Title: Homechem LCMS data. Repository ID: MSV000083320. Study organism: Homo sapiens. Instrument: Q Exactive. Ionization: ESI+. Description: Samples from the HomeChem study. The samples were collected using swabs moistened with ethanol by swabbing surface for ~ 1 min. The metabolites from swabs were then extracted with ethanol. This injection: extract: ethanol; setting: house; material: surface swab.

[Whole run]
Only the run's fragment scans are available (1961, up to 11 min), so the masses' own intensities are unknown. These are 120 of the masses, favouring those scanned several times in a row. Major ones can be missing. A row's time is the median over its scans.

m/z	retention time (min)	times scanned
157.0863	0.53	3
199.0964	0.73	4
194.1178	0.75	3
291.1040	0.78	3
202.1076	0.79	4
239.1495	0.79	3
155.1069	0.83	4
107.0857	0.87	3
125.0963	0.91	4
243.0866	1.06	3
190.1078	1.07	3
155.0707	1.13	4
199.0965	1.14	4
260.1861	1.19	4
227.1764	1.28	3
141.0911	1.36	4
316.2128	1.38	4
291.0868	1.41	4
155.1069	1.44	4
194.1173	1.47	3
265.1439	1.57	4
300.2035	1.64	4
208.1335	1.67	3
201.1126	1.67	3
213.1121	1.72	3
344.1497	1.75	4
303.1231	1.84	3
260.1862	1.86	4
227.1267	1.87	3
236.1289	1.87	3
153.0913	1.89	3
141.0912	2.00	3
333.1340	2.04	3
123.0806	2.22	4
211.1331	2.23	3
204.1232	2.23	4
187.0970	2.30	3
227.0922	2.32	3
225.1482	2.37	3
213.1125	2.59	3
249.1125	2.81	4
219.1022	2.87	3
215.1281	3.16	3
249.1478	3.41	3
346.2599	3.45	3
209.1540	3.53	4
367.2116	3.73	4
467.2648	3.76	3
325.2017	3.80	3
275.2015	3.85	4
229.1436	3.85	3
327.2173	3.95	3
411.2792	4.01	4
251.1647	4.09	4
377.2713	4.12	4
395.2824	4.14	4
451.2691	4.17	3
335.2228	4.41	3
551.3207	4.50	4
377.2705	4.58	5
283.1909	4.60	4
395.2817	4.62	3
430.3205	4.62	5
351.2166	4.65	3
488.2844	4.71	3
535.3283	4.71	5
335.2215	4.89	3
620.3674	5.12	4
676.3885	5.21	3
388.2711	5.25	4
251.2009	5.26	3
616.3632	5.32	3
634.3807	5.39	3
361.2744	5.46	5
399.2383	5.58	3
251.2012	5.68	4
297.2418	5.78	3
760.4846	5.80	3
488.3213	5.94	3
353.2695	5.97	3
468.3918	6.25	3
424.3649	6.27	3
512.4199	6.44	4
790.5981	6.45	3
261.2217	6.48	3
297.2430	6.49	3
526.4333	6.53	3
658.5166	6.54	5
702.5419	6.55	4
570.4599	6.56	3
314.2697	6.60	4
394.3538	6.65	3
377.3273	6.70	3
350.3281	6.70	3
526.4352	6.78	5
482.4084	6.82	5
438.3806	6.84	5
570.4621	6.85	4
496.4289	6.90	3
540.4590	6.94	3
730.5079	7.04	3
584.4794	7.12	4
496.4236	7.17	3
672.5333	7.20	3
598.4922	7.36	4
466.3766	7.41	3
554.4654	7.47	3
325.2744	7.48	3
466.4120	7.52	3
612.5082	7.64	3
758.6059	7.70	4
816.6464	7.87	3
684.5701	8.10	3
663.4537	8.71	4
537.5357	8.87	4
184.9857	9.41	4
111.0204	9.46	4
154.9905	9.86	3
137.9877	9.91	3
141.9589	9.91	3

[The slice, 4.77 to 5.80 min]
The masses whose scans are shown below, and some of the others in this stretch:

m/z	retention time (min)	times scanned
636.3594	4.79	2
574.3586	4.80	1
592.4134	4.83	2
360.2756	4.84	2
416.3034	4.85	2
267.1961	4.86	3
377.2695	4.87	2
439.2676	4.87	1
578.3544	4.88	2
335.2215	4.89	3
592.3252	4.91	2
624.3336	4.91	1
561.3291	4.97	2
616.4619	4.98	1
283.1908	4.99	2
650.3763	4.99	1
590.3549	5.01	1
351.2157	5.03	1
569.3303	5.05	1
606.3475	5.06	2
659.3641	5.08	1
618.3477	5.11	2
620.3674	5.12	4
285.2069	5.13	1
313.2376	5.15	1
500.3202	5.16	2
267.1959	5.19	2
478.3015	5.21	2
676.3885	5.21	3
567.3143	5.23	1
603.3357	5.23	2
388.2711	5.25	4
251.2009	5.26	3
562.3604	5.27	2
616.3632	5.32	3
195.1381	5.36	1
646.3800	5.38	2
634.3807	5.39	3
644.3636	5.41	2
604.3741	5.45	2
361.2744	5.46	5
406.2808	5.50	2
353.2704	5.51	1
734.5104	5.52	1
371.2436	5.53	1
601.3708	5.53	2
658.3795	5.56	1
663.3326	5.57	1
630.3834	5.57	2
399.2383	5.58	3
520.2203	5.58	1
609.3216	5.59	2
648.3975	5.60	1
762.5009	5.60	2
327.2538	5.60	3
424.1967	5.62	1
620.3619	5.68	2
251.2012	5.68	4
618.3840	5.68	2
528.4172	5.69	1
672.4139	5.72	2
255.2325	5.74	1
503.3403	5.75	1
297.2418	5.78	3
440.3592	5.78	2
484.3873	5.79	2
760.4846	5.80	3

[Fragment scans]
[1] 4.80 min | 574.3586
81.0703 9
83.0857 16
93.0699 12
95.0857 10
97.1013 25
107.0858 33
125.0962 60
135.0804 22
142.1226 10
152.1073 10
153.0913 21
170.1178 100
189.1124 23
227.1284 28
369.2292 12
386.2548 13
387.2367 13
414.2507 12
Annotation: C29H52NO10+; most likely C29H51NO10 as [M+H]+. No structure assigned.
Peak assignments:
- 81.0703 C6H9+
- 83.0857 C6H11+
- 93.0699 C7H9+
- 95.0857 C7H11+
- 97.1013 C7H13+
- 107.0858 C8H11+
- 142.1226 C8H16NO+
- 152.1073 C9H14NO+
- 153.0913 C9H13O2+
- 170.1178 C9H16NO2+
- 189.1124 C9H17O4+
- 227.1284 C12H19O4+
- 369.2292 C20H33O6+
- 386.2548 C20H36NO6+
- 387.2367 C20H35O7+
- 414.2507 C21H36NO7+

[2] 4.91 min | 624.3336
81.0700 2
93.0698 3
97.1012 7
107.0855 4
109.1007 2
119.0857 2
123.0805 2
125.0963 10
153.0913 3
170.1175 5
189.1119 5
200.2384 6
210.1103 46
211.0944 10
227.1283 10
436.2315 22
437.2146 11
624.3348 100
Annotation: C30H51NNaO11+; most likely C30H51NO11 as [M+Na]+. No structure assigned.
Peak assignments:
- 81.0700 C6H9+
- 93.0698 C7H9+
- 97.1012 C7H13+
- 107.0855 C8H11+
- 109.1007 C8H13+
- 153.0913 C9H13O2+
- 170.1175 C9H16NO2+
- 189.1119 C9H17O4+
- 200.2384 C13H30N+
- 210.1103 C9H17NNaO3+
- 211.0944 C9H16NaO4+
- 227.1283 C12H19O4+
- 437.2146 C21H34NaO8+
- 624.3348 precursor

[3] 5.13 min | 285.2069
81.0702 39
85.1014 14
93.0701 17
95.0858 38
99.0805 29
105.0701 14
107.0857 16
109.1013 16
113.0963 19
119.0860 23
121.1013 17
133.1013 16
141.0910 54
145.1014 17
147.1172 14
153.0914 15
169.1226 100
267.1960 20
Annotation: Ion formula C16H29O4+; adduct and structure open.
Peak assignments:
- 81.0702 C6H9+
- 85.1014 C6H13+
- 93.0701 C7H9+
- 95.0858 C7H11+
- 99.0805 C6H11O+
- 105.0701 C8H9+
- 107.0857 C8H11+
- 109.1013 C8H13+
- 113.0963 C7H13O+
- 119.0860 C9H11+
- 133.1013 C10H13+
- 141.0910 C8H13O2+
- 145.1014 C11H13+
- 147.1172 C11H15+
- 153.0914 C9H13O2+
- 169.1226 C10H17O2+
- 267.1960 C16H27O3+ (H2O lost)

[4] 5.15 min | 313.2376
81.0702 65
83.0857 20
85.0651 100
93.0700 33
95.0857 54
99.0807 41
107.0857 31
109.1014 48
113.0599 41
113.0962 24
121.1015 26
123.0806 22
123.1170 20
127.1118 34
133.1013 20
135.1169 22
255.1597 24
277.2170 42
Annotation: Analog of FA 18:3;O; mass difference +18.0106, +H2O. Ion formula C18H33O4+. The link is tentative.
Peak assignments:
- 81.0702 C6H9+
- 83.0857 C6H11+
- 85.0651 C5H9O+
- 93.0700 C7H9+
- 95.0857 C7H11+
- 99.0807 C6H11O+
- 107.0857 C8H11+
- 109.1014 C8H13+
- 113.0599 C6H9O2+
- 113.0962 C7H13O+
- 123.1170 C9H15+
- 127.1118 C8H15O+
- 133.1013 C10H13+
- 135.1169 C10H15+
- 277.2170 C18H29O2+ (2 H2O lost)

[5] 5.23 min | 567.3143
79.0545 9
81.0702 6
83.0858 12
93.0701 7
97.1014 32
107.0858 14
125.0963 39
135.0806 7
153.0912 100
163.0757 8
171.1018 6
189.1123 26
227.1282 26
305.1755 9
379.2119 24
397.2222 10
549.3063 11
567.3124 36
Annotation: Ranked ion formulas (unconfirmed): C28H48NaO10+ 0.53. If right, neutral C28H48O10, [M+Na]+. Under C28H48NaO10+: fragment formulas: 549.3063 C28H46NaO9+, 379.2119 C21H31O6+, 305.1755 C18H25O4+, 227.1282 C12H19O4+, 189.1123 C9H17O4+, 171.1018 C9H15O3+, 163.0757 C10H11O2+, 153.0912 C9H13O2+, 107.0858 C8H11+, 97.1014 C7H13+, 93.0701 C7H9+, 83.0858 C6H11+, 81.0702 C6H9+, 79.0545 C6H7+.

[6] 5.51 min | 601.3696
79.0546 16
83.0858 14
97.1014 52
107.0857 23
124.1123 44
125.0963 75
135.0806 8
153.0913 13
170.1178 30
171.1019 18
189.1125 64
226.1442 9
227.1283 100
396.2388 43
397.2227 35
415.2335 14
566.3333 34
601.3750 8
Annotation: Ion formula probably C30H53N2O10+.
Peak assignments:
- 79.0546 C6H7+
- 83.0858 C6H11+
- 97.1014 C7H13+
- 107.0857 C8H11+
- 124.1123 C8H14N+
- 153.0913 C9H13O2+
- 170.1178 C9H16NO2+
- 171.1019 C9H15O3+
- 189.1125 C9H17O4+
- 226.1442 C12H20NO3+
- 227.1283 C12H19O4+
- 396.2388 C21H34NO6+
- 397.2227 C21H33O7+
- 415.2335 C21H35O8+
- 566.3333 C30H48NO9+ (H2O + NH3 lost)
- 601.3750 precursor

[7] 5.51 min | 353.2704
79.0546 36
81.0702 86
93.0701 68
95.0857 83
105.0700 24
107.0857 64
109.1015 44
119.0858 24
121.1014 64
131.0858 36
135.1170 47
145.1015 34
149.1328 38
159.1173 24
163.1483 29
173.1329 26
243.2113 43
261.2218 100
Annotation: A weak lead: MG 18:3, C21H36O4, [M+H]+.
Peak assignments:
- 79.0546 C6H7+
- 81.0702 C6H9+
- 93.0701 C7H9+
- 95.0857 C7H11+
- 105.0700 C8H9+
- 107.0857 C8H11+
- 109.1015 C8H13+
- 119.0858 C9H11+
- 131.0858 C10H11+
- 135.1170 C10H15+
- 145.1015 C11H13+
- 149.1328 C11H17+
- 159.1173 C12H15+
- 163.1483 C12H19+
- 173.1329 C13H17+
- 243.2113 C18H27+
- 261.2218 C18H29O+ (C3H8O3 lost)

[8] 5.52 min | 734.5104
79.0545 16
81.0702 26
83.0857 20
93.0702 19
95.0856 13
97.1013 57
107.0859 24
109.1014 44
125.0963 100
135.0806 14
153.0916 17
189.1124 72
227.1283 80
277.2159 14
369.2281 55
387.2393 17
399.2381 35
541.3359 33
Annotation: Fragments with one fitting formula: 109.1014 C8H13+, 107.0859 C8H11+, 97.1013 C7H13+, 95.0856 C7H11+, 93.0702 C7H9+, 83.0857 C6H11+, 81.0702 C6H9+, 79.0545 C6H7+.

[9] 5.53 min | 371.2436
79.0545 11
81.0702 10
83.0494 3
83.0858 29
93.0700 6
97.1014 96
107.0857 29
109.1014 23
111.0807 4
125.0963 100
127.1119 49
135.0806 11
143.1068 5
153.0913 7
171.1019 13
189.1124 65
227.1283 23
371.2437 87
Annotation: C20H35O6+; most likely C20H34O6 as [M+H]+. No structure assigned.
Peak assignments:
- 79.0545 C6H7+
- 81.0702 C6H9+
- 83.0858 C6H11+
- 93.0700 C7H9+
- 97.1014 C7H13+
- 107.0857 C8H11+
- 109.1014 C8H13+
- 111.0807 C7H11O+
- 127.1119 C8H15O+
- 143.1068 C8H15O2+
- 153.0913 C9H13O2+
- 171.1019 C9H15O3+
- 189.1124 C9H17O4+
- 227.1283 C12H19O4+
- 371.2437 precursor

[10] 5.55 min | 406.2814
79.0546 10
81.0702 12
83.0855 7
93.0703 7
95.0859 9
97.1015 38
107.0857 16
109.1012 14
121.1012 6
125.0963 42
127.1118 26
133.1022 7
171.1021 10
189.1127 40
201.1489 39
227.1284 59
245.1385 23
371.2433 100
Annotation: Ion formula probably C20H40NO7+.
Peak assignments:
- 79.0546 C6H7+
- 81.0702 C6H9+
- 83.0855 C6H11+
- 93.0703 C7H9+
- 95.0859 C7H11+
- 97.1015 C7H13+
- 107.0857 C8H11+
- 109.1012 C8H13+
- 127.1118 C8H15O+
- 133.1022 C10H13+
- 171.1021 C9H15O3+
- 189.1127 C9H17O4+
- 201.1489 C11H21O3+
- 245.1385 C12H21O5+
- 371.2433 C20H35O6+ (H2O + NH3 lost)

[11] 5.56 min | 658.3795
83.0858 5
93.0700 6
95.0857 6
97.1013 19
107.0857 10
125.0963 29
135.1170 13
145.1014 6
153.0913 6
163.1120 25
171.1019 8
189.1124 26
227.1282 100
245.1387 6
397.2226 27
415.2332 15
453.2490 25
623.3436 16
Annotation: C33H56NO12+; most likely C33H52O12 as [M+NH4]+. No structure assigned. This scan alone may not settle the call.
Peak assignments:
- 83.0858 C6H11+
- 93.0700 C7H9+
- 95.0857 C7H11+
- 97.1013 C7H13+
- 107.0857 C8H11+
- 135.1170 C10H15+
- 145.1014 C11H13+
- 153.0913 C9H13O2+
- 163.1120 C11H15O+
- 171.1019 C9H15O3+
- 189.1124 C9H17O4+
- 227.1282 C12H19O4+
- 245.1387 C12H21O5+
- 397.2226 C21H33O7+
- 415.2332 C21H35O8+
- 453.2490 C24H37O8+
- 623.3436 C33H51O11+ (H2O + NH3 lost)

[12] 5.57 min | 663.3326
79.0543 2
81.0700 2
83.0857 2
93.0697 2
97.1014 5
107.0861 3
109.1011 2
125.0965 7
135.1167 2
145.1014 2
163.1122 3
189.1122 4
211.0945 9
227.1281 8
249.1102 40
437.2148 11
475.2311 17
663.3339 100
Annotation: Comes out with scan 11, and together they fit one molecule, C33H52O12, as [M+NH4]+ there and [M+Na]+ here. So this ion is probably C33H52NaO12+.
Peak assignments:
- 81.0700 C6H9+
- 83.0857 C6H11+
- 93.0697 C7H9+
- 97.1014 C7H13+
- 107.0861 C8H11+
- 109.1011 C8H13+
- 135.1167 C10H15+
- 163.1122 C11H15O+
- 189.1122 C9H17O4+
- 211.0945 C9H16NaO4+
- 227.1281 C12H19O4+
- 249.1102 C12H18NaO4+
- 437.2148 C21H34NaO8+
- 663.3339 precursor

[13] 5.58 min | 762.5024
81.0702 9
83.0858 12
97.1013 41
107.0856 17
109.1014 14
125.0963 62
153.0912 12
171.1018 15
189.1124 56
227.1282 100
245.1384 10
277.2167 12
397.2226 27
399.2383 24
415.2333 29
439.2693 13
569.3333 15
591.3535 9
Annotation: C39H72NO13+; most likely C39H68O13 as [M+NH4]+. No structure assigned.
Peak assignments:
- 81.0702 C6H9+
- 83.0858 C6H11+
- 97.1013 C7H13+
- 107.0856 C8H11+
- 109.1014 C8H13+
- 153.0912 C9H13O2+
- 171.1018 C9H15O3+
- 189.1124 C9H17O4+
- 227.1282 C12H19O4+
- 245.1384 C12H21O5+
- 277.2167 C18H29O2+
- 397.2226 C21H33O7+
- 399.2383 C21H35O7+
- 415.2333 C21H35O8+
- 439.2693 C24H39O7+

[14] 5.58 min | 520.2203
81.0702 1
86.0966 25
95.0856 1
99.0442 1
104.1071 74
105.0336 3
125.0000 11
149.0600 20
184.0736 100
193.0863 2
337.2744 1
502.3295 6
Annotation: Fragments with one fitting formula: 104.1071 C5H14NO+, 86.0966 C5H12N+.

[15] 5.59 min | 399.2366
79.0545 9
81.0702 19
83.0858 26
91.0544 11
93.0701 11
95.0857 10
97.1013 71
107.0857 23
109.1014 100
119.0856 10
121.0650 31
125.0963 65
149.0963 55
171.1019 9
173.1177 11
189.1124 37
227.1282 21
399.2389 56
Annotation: Ion formula probably C21H35O7+. May be an in-source fragment.
Peak assignments:
- 79.0545 C6H7+
- 81.0702 C6H9+
- 83.0858 C6H11+
- 91.0544 C7H7+
- 93.0701 C7H9+
- 95.0857 C7H11+
- 97.1013 C7H13+
- 107.0857 C8H11+
- 109.1014 C8H13+
- 119.0856 C9H11+
- 121.0650 C8H9O+
- 149.0963 C10H13O+
- 171.1019 C9H15O3+
- 173.1177 C9H17O3+
- 189.1124 C9H17O4+
- 227.1282 C12H19O4+
- 399.2389 precursor

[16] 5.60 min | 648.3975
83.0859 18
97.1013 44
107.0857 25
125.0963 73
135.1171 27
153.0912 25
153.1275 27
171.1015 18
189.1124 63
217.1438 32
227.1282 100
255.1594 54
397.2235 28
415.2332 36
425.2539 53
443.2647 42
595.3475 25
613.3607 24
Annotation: Ion formula probably C32H58NO12+.
Peak assignments:
- 83.0859 C6H11+
- 97.1013 C7H13+
- 107.0857 C8H11+
- 135.1171 C10H15+
- 153.0912 C9H13O2+
- 153.1275 C10H17O+
- 171.1015 C9H15O3+
- 189.1124 C9H17O4+
- 217.1438 C11H21O4+
- 227.1282 C12H19O4+
- 255.1594 C14H23O4+
- 397.2235 C21H33O7+
- 415.2332 C21H35O8+
- 425.2539 C23H37O7+
- 443.2647 C23H39O8+
- 595.3475 C32H51O10+ (2 H2O + NH3 lost)
- 613.3607 C32H53O11+ (H2O + NH3 lost)

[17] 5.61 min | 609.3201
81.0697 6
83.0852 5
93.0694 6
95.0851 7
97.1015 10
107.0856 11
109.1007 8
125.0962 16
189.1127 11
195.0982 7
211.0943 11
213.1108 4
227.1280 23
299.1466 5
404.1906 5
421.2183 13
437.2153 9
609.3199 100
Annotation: Fragments with one fitting formula: 109.1007 C8H13+, 107.0856 C8H11+, 97.1015 C7H13+, 95.0851 C7H11+, 93.0694 C7H9+, 83.0852 C6H11+, 81.0697 C6H9+.

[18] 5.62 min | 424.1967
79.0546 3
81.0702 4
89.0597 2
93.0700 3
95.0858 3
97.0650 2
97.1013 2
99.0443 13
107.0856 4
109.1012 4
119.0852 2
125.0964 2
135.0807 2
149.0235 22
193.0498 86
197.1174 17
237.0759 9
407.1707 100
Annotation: C21H30NO8+; most likely C21H26O8 as [M+NH4]+. No structure assigned.
Peak assignments:
- 99.0443 C5H7O2+
- 149.0235 C8H5O3+
- 193.0498 C10H9O4+
- 197.1174 C11H17O3+
- 237.0759 C12H13O5+
- 407.1707 C21H27O8+ (NH3 lost)

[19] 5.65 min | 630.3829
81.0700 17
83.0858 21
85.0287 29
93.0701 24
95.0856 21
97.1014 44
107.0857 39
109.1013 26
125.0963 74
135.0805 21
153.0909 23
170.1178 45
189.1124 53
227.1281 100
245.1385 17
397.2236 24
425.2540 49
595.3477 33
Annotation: Ion formula probably C32H56NO11+. This scan alone may not settle the call.
Peak assignments:
- 81.0700 C6H9+
- 83.0858 C6H11+
- 85.0287 C4H5O2+
- 93.0701 C7H9+
- 95.0856 C7H11+
- 97.1014 C7H13+
- 107.0857 C8H11+
- 109.1013 C8H13+
- 153.0909 C9H13O2+
- 170.1178 C9H16NO2+
- 189.1124 C9H17O4+
- 227.1281 C12H19O4+
- 245.1385 C12H21O5+
- 397.2236 C21H33O7+
- 425.2540 C23H37O7+
- 595.3477 C32H51O10+ (H2O + NH3 lost)

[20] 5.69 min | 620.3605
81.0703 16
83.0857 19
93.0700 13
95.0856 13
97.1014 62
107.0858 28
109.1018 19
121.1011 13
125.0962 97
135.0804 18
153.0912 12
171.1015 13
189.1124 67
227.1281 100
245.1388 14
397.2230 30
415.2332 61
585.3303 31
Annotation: Ion formula probably C30H54NO12+.
Peak assignments:
- 81.0703 C6H9+
- 83.0857 C6H11+
- 93.0700 C7H9+
- 95.0856 C7H11+
- 97.1014 C7H13+
- 107.0858 C8H11+
- 109.1018 C8H13+
- 153.0912 C9H13O2+
- 171.1015 C9H15O3+
- 189.1124 C9H17O4+
- 227.1281 C12H19O4+
- 245.1388 C12H21O5+
- 397.2230 C21H33O7+
- 415.2332 C21H35O8+
- 585.3303 C30H49O11+ (H2O + NH3 lost)

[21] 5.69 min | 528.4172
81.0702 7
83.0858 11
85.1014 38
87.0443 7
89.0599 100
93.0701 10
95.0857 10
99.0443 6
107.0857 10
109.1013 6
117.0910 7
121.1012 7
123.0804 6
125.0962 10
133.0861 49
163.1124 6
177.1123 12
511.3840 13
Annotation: Fragments with one fitting formula: 163.1124 C11H15O+, 133.0861 C6H13O3+, 109.1013 C8H13+, 107.0857 C8H11+, 99.0443 C5H7O2+, 95.0857 C7H11+, 93.0701 C7H9+, 89.0599 C4H9O2+, 87.0443 C4H7O2+, 85.1014 C6H13+, 83.0858 C6H11+, 81.0702 C6H9+.

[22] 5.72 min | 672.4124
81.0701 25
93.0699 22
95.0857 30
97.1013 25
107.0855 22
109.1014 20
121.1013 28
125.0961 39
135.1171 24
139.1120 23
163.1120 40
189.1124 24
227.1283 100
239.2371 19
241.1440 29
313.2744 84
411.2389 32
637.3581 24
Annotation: Ranked ion formulas (unconfirmed): C38H58NO9+ 0.57. Under C38H58NO9+: fragment formulas: 411.2389 C22H35O7+, 313.2744 C19H37O3+, 241.1440 C13H21O4+, 239.2371 C16H31O+, 227.1283 C12H19O4+, 189.1124 C9H17O4+, 163.1120 C11H15O+, 139.1120 C9H15O+, 135.1171 C10H15+, 109.1014 C8H13+, 107.0855 C8H11+, 97.1013 C7H13+, 95.0857 C7H11+, 93.0699 C7H9+, 81.0701 C6H9+.

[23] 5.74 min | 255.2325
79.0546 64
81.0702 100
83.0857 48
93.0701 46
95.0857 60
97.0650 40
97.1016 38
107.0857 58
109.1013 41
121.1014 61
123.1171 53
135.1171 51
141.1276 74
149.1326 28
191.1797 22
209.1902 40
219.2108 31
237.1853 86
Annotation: C16H31O2+; most likely C16H30O2 as [M+H]+. No structure assigned.
Peak assignments:
- 79.0546 C6H7+
- 81.0702 C6H9+
- 83.0857 C6H11+
- 93.0701 C7H9+
- 95.0857 C7H11+
- 97.0650 C6H9O+
- 97.1016 C7H13+
- 107.0857 C8H11+
- 109.1013 C8H13+
- 123.1171 C9H15+
- 135.1171 C10H15+
- 141.1276 C9H17O+
- 191.1797 C14H23+
- 209.1902 C14H25O+ (C2H6O lost)
- 219.2108 C16H27+ (2 H2O lost)

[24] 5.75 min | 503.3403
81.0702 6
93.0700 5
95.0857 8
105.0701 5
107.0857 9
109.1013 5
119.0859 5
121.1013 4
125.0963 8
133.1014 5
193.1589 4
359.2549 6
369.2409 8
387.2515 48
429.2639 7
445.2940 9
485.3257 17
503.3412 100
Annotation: Fragments with one fitting formula: 133.1014 C10H13+, 119.0859 C9H11+, 109.1013 C8H13+, 107.0857 C8H11+, 105.0701 C8H9+, 95.0857 C7H11+, 93.0700 C7H9+, 81.0702 C6H9+.

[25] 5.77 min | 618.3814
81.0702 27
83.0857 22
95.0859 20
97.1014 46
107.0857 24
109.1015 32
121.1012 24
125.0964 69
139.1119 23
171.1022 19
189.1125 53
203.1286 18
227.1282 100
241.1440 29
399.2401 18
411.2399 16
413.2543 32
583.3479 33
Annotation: Ion formula probably C31H56NO11+.
Peak assignments:
- 81.0702 C6H9+
- 83.0857 C6H11+
- 95.0859 C7H11+
- 97.1014 C7H13+
- 107.0857 C8H11+
- 109.1015 C8H13+
- 139.1119 C9H15O+
- 171.1022 C9H15O3+
- 189.1125 C9H17O4+
- 203.1286 C10H19O4+
- 227.1282 C12H19O4+
- 241.1440 C13H21O4+
- 399.2401 C21H35O7+
- 411.2399 C22H35O7+
- 413.2543 C22H37O7+
- 583.3479 C31H51O10+ (H2O + NH3 lost)

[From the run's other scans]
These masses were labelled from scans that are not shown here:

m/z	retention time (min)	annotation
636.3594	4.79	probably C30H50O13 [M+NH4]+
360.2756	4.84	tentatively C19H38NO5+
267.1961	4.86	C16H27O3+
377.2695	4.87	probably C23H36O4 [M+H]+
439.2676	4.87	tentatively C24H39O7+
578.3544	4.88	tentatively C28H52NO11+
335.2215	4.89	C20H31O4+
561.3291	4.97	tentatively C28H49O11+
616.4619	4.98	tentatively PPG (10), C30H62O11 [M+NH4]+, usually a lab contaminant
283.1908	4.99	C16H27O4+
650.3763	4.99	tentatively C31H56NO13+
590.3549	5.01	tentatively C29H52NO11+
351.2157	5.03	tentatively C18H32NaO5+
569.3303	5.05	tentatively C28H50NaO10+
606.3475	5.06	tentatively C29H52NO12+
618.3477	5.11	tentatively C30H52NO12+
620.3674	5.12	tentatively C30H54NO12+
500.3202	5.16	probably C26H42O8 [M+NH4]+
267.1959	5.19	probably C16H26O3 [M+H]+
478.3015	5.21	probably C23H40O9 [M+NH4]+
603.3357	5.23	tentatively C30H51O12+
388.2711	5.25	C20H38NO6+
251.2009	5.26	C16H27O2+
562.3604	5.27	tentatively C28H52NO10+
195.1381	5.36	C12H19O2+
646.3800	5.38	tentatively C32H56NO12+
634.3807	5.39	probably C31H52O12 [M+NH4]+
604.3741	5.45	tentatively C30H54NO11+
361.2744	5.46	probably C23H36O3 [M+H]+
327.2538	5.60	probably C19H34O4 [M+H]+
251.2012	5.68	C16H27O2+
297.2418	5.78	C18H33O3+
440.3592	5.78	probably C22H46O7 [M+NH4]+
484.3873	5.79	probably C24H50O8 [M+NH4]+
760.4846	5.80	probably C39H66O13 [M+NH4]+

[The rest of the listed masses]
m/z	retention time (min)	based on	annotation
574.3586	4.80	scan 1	probably C29H51NO10 [M+H]+
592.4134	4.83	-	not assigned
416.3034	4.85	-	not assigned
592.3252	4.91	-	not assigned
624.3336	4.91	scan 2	probably C30H51NO11 [M+Na]+
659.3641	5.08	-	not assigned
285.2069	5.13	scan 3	C16H29O4+
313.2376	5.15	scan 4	C18H33O4+
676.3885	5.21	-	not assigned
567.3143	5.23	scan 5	not assigned
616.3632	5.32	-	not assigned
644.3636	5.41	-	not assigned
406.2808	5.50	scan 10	tentatively C20H40NO7+
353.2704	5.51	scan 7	tentatively MG 18:3, C21H36O4 [M+H]+
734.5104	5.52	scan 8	not assigned
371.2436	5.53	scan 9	probably C20H34O6 [M+H]+
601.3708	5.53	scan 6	tentatively C30H53N2O10+
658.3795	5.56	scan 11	probably C33H52O12 [M+NH4]+
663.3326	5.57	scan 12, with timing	probably [M+Na]+ of the molecule that gives 658.3795 (C33H52O12)
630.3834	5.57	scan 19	tentatively C32H56NO11+
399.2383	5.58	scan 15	tentatively C21H35O7+
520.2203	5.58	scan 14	not assigned
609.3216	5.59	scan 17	not assigned
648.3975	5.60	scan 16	tentatively C32H58NO12+
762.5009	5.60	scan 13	probably C39H68O13 [M+NH4]+
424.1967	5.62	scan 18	probably C21H26O8 [M+NH4]+
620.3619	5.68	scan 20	tentatively C30H54NO12+
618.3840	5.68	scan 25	tentatively C31H56NO11+
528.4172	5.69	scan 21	not assigned
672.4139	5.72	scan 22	not assigned
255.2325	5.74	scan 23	probably C16H30O2 [M+H]+
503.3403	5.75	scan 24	not assigned

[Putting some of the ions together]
- At 5.56 min, 2 masses probably come from one molecule, C33H52O12: 658.3795 [M+NH4]+ and 663.3326 [M+Na]+.